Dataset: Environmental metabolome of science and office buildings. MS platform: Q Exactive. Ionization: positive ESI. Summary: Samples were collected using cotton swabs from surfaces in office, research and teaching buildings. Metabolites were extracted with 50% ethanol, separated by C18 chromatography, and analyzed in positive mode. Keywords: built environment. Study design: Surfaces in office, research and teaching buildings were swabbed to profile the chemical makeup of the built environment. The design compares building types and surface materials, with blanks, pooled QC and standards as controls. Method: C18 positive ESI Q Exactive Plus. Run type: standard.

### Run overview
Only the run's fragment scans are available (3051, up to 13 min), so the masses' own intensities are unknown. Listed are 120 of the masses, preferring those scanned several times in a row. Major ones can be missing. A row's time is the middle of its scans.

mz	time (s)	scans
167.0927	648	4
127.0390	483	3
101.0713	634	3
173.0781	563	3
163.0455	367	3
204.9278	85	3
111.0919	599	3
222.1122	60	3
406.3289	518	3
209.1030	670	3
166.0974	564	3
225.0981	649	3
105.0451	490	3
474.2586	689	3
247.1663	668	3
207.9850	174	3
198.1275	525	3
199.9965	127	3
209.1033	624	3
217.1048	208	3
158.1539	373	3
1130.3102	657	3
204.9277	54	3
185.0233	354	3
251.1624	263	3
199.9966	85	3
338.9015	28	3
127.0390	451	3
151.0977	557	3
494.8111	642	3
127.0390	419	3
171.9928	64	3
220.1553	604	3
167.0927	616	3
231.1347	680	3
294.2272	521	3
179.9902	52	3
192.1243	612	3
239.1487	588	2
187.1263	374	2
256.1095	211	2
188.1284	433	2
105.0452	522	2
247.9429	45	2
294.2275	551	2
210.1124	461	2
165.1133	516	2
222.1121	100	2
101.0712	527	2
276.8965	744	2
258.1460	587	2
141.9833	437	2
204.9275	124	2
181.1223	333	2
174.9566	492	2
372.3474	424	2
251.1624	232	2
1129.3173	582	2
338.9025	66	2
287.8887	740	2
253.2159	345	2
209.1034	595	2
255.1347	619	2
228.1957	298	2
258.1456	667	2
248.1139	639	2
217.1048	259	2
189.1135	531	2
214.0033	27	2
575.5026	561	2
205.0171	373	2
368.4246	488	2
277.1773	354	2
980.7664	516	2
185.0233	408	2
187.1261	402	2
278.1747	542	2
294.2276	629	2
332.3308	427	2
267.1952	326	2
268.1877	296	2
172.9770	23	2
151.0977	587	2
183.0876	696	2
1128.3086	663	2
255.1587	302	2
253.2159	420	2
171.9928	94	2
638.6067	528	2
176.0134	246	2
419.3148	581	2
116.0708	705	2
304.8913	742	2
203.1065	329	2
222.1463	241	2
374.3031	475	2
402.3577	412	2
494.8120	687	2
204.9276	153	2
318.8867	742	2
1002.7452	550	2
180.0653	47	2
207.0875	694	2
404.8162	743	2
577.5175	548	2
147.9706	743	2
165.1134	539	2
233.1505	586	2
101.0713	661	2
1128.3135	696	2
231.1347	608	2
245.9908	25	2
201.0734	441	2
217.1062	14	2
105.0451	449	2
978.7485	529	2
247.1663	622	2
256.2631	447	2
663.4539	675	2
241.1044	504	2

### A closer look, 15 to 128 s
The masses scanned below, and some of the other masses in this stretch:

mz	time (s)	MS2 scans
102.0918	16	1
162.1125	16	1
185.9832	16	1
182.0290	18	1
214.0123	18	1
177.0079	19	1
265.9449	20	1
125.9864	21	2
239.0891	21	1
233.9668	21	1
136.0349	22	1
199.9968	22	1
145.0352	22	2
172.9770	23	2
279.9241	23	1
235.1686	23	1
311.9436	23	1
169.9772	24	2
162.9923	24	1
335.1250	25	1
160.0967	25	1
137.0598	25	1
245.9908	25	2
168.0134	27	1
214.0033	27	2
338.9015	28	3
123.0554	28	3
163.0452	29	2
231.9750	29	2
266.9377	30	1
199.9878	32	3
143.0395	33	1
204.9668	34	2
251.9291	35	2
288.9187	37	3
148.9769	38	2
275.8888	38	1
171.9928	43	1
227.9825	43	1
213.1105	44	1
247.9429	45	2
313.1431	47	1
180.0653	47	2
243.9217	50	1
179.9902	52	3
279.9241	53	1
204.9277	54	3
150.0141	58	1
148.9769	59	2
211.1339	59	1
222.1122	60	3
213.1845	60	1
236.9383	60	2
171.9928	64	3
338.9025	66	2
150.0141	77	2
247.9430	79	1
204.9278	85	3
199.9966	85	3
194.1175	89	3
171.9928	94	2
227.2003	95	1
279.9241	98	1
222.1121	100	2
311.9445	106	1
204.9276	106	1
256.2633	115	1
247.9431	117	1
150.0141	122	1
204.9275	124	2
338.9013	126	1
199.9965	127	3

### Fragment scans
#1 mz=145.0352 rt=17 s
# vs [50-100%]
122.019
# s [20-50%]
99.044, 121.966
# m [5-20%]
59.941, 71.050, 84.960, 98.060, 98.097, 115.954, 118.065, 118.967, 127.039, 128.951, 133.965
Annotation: Formula: undetermined. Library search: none.

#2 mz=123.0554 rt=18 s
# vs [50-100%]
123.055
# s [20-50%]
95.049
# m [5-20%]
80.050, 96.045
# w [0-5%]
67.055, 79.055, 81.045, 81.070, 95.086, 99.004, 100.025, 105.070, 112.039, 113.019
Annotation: Composition C6H7N2O+; not identified further.

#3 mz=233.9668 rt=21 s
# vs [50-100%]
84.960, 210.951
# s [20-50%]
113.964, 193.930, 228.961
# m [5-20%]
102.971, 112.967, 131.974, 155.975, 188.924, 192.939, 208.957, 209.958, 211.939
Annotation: Likely inorganic or metal-containing ion. Confidence 0.80.

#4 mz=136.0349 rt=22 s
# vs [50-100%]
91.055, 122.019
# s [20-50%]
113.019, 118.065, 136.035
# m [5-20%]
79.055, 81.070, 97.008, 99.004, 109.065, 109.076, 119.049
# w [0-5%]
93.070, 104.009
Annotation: By mass alone: 91.055 C7H7+. Possible markers: 91.055 (benzyl or tropylium). Formula: undetermined. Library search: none.

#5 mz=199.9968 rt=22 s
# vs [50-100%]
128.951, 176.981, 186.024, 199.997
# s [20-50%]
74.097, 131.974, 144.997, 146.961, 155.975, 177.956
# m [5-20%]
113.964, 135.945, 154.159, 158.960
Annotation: Likely inorganic or metal-containing ion. Confidence 0.80.

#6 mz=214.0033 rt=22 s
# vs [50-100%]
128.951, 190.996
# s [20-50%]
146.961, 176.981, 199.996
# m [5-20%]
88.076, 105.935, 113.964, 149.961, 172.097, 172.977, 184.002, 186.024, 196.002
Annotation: Probably not a sample metabolite as such: iron adduct ion, FeC6H10N2O3+. A better scan would help confirm this. Confidence 0.87.

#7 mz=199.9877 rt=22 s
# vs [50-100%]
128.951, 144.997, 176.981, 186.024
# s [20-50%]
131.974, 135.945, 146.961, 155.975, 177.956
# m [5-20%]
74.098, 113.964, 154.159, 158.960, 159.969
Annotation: Likely inorganic or metal-containing ion. Confidence 0.80.

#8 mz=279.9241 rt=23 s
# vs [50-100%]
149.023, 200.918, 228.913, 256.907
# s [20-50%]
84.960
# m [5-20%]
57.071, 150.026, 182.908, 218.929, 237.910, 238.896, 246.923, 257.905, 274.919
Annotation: Likely inorganic or metal-containing ion. Confidence 0.80.

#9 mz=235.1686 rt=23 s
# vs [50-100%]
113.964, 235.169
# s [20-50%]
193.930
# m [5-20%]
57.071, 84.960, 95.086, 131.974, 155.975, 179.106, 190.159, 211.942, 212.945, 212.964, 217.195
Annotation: C15H23O2+; most likely C15H22O2 as [M+H]+. No structure assigned.

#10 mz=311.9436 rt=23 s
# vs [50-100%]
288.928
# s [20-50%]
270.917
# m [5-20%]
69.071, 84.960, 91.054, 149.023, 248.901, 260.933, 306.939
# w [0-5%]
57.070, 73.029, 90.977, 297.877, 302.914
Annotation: Likely inorganic or metal-containing ion. Confidence 0.80.

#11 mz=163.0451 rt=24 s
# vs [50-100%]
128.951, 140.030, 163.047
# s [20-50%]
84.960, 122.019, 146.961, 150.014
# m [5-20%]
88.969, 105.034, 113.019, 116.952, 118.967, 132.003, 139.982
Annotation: Neutral losses: CH5N to 132.003. Formula: undetermined. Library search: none.

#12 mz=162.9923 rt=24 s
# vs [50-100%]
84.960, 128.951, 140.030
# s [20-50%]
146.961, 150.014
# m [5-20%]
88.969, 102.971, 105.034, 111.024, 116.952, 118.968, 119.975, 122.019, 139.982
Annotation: Likely inorganic or metal-containing ion. Confidence 0.80.

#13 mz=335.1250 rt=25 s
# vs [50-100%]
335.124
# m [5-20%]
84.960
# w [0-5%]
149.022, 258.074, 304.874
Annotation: Composition C19H20NaO4+; not identified further. Another ion of the same compound would help confirm this.

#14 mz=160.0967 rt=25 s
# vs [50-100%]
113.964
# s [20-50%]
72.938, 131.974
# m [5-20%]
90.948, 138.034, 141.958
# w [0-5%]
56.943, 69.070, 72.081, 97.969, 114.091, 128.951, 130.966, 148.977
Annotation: Composition C7H14NO3+; not identified further. Some main peaks are unassigned, so the spectrum may be mixed.

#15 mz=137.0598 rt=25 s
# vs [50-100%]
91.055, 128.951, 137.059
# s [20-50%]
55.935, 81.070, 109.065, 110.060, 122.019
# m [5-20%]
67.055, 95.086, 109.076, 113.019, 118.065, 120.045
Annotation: C8H9O2+; most likely C8H8O2 as [M+H]+. No structure assigned.

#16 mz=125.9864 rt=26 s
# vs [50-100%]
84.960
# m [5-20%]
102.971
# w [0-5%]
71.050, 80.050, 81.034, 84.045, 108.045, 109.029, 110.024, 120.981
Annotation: Probably not a sample metabolite as such: calcium adduct ion, CaC3H4NO2+. Confidence 0.65.

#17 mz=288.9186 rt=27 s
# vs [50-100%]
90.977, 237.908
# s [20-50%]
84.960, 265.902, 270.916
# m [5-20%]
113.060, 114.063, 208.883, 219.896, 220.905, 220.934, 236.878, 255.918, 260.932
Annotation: Likely inorganic or metal-containing ion. Confidence 0.80.

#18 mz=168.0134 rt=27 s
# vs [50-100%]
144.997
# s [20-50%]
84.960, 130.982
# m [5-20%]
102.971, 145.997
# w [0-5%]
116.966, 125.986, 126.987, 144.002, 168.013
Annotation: Likely inorganic or metal-containing ion. A better scan would help confirm this. Confidence 0.78.

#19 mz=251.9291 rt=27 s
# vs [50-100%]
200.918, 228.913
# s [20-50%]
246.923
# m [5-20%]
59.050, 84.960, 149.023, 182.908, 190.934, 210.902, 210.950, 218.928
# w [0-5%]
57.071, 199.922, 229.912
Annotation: Likely inorganic or metal-containing ion. Confidence 0.80.

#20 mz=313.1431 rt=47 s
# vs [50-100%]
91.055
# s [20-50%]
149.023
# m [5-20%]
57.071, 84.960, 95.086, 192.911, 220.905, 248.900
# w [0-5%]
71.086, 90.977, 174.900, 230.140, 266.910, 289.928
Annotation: Tentatively Benzyl butyl phthalate, CCCCOC(=O)c1ccccc1C(=O)OCc1ccccc1 or a related isomer (C19H20O4, [M+H]+). Confidence 0.51. Likely class: Benzene and substituted derivatives.
Assigned peaks:
  149.023 C8H5O3+
  95.086 C7H11+
  91.055 C7H7+
  57.071 C4H9+

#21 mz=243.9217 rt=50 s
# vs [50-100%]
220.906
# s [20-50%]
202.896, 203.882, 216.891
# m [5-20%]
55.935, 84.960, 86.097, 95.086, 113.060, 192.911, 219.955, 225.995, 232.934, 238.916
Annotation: Likely inorganic or metal-containing ion. Confidence 0.80.

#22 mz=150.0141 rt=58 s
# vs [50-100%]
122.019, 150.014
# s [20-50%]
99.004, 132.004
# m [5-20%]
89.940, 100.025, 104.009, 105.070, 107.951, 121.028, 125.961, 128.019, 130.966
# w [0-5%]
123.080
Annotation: Neutral losses: H2O to 132.004, CO to 122.019. Formula: undetermined. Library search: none.

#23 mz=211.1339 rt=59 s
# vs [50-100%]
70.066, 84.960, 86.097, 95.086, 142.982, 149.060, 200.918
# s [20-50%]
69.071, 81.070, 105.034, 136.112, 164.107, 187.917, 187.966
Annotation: By mass alone: 136.112 C9H14N+, 95.086 C7H11+, 86.097 C5H12N+, 81.070 C6H9+, 69.071 C5H9+. Possible markers: 86.097 (leucine or isoleucine immonium). Formula: undetermined. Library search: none.

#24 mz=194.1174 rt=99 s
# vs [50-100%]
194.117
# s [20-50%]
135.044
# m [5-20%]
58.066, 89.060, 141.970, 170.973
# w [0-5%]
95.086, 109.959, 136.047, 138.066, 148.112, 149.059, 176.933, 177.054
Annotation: C11H16NO2+; most likely C11H15NO2 as [M+H]+. No structure assigned. A better scan would help confirm this. Confidence 0.84.
Assigned peaks:
  194.117 C11H16NO2+ (precursor)
  148.112 C10H14N+ (loss of CH2O2)
  135.044 C8H7O2+ (loss of C3H9N)
  58.066 C3H8N+

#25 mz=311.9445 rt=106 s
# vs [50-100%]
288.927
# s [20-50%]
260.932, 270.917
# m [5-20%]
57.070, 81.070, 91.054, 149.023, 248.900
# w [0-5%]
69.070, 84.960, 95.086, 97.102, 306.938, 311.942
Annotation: Likely inorganic or metal-containing ion. Confidence 0.80.

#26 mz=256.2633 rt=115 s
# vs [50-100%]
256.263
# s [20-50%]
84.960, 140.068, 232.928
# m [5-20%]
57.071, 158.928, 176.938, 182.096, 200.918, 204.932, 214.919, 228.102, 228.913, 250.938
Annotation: Best ion formula, uncertain: C16H34NO+. Some main peaks are unassigned, so the spectrum may be mixed.

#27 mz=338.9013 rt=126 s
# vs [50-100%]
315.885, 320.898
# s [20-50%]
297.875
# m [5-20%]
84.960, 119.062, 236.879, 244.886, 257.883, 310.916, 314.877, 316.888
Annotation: Likely inorganic or metal-containing ion. Confidence 0.80.

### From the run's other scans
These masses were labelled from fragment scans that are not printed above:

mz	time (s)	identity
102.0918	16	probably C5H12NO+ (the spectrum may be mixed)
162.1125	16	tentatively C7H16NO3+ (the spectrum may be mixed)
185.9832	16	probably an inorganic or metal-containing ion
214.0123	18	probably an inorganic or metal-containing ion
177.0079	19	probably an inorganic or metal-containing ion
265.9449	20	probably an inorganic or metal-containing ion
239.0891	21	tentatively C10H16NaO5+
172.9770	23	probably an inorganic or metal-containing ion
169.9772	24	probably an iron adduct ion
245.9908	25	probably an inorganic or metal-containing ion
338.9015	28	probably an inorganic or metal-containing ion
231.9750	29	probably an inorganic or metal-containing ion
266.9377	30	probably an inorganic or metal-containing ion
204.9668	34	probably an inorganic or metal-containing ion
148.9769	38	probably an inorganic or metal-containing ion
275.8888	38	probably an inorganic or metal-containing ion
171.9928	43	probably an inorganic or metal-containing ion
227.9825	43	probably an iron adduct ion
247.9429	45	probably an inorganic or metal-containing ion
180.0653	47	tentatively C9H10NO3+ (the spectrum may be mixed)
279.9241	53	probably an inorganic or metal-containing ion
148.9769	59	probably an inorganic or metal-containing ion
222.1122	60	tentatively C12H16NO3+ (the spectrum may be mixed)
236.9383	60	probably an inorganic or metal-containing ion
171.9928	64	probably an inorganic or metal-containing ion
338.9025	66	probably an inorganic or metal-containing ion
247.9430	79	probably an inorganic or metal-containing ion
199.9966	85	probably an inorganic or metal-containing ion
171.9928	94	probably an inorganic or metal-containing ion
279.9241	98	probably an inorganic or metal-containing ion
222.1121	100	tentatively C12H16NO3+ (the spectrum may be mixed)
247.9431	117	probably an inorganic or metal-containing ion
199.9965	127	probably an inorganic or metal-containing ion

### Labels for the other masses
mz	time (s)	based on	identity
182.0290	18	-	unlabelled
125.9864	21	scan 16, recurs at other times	probably a calcium adduct ion (perhaps background, or a peak's tail)
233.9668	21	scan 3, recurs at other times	probably an inorganic or metal-containing ion (perhaps background, or a peak's tail)
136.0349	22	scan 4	unlabelled
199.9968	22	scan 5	probably an inorganic or metal-containing ion
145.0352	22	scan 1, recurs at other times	unlabelled (perhaps background, or a peak's tail)
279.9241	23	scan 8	probably an inorganic or metal-containing ion
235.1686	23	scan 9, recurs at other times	probably C15H22O2 [M+H]+ (perhaps background, or a peak's tail)
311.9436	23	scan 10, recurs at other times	probably an inorganic or metal-containing ion (perhaps background, or a peak's tail)
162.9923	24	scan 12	probably an inorganic or metal-containing ion
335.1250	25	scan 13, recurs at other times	probably C19H20NaO4+ (perhaps background, or a peak's tail)
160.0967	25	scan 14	probably C7H14NO3+ (the spectrum may be mixed)
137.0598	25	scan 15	probably C8H8O2 [M+H]+
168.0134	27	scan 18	probably an inorganic or metal-containing ion
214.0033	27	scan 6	probably an iron adduct ion
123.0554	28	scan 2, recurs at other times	probably C6H7N2O+ (perhaps background, or a peak's tail)
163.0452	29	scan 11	unlabelled
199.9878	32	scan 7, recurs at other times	probably an inorganic or metal-containing ion (perhaps background, or a peak's tail)
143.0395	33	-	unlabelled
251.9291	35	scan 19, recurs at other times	probably an inorganic or metal-containing ion (perhaps background, or a peak's tail)
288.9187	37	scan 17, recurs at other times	probably an inorganic or metal-containing ion (perhaps background, or a peak's tail)
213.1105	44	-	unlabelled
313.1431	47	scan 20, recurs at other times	tentatively Benzyl butyl phthalate or an isomer, C19H20O4 [M+H]+, usually a lab contaminant (perhaps background, or a peak's tail)
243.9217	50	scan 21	probably an inorganic or metal-containing ion
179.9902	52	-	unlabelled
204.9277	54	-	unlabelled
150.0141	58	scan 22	unlabelled
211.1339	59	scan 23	unlabelled
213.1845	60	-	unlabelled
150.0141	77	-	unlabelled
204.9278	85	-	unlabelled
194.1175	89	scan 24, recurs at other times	probably C11H15NO2 [M+H]+ (perhaps background, or a peak's tail)
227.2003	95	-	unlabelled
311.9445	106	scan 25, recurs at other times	probably an inorganic or metal-containing ion (perhaps background, or a peak's tail)
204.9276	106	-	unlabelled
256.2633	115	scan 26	tentatively C16H34NO+ (the spectrum may be mixed)
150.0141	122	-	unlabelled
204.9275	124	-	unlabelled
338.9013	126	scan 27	probably an inorganic or metal-containing ion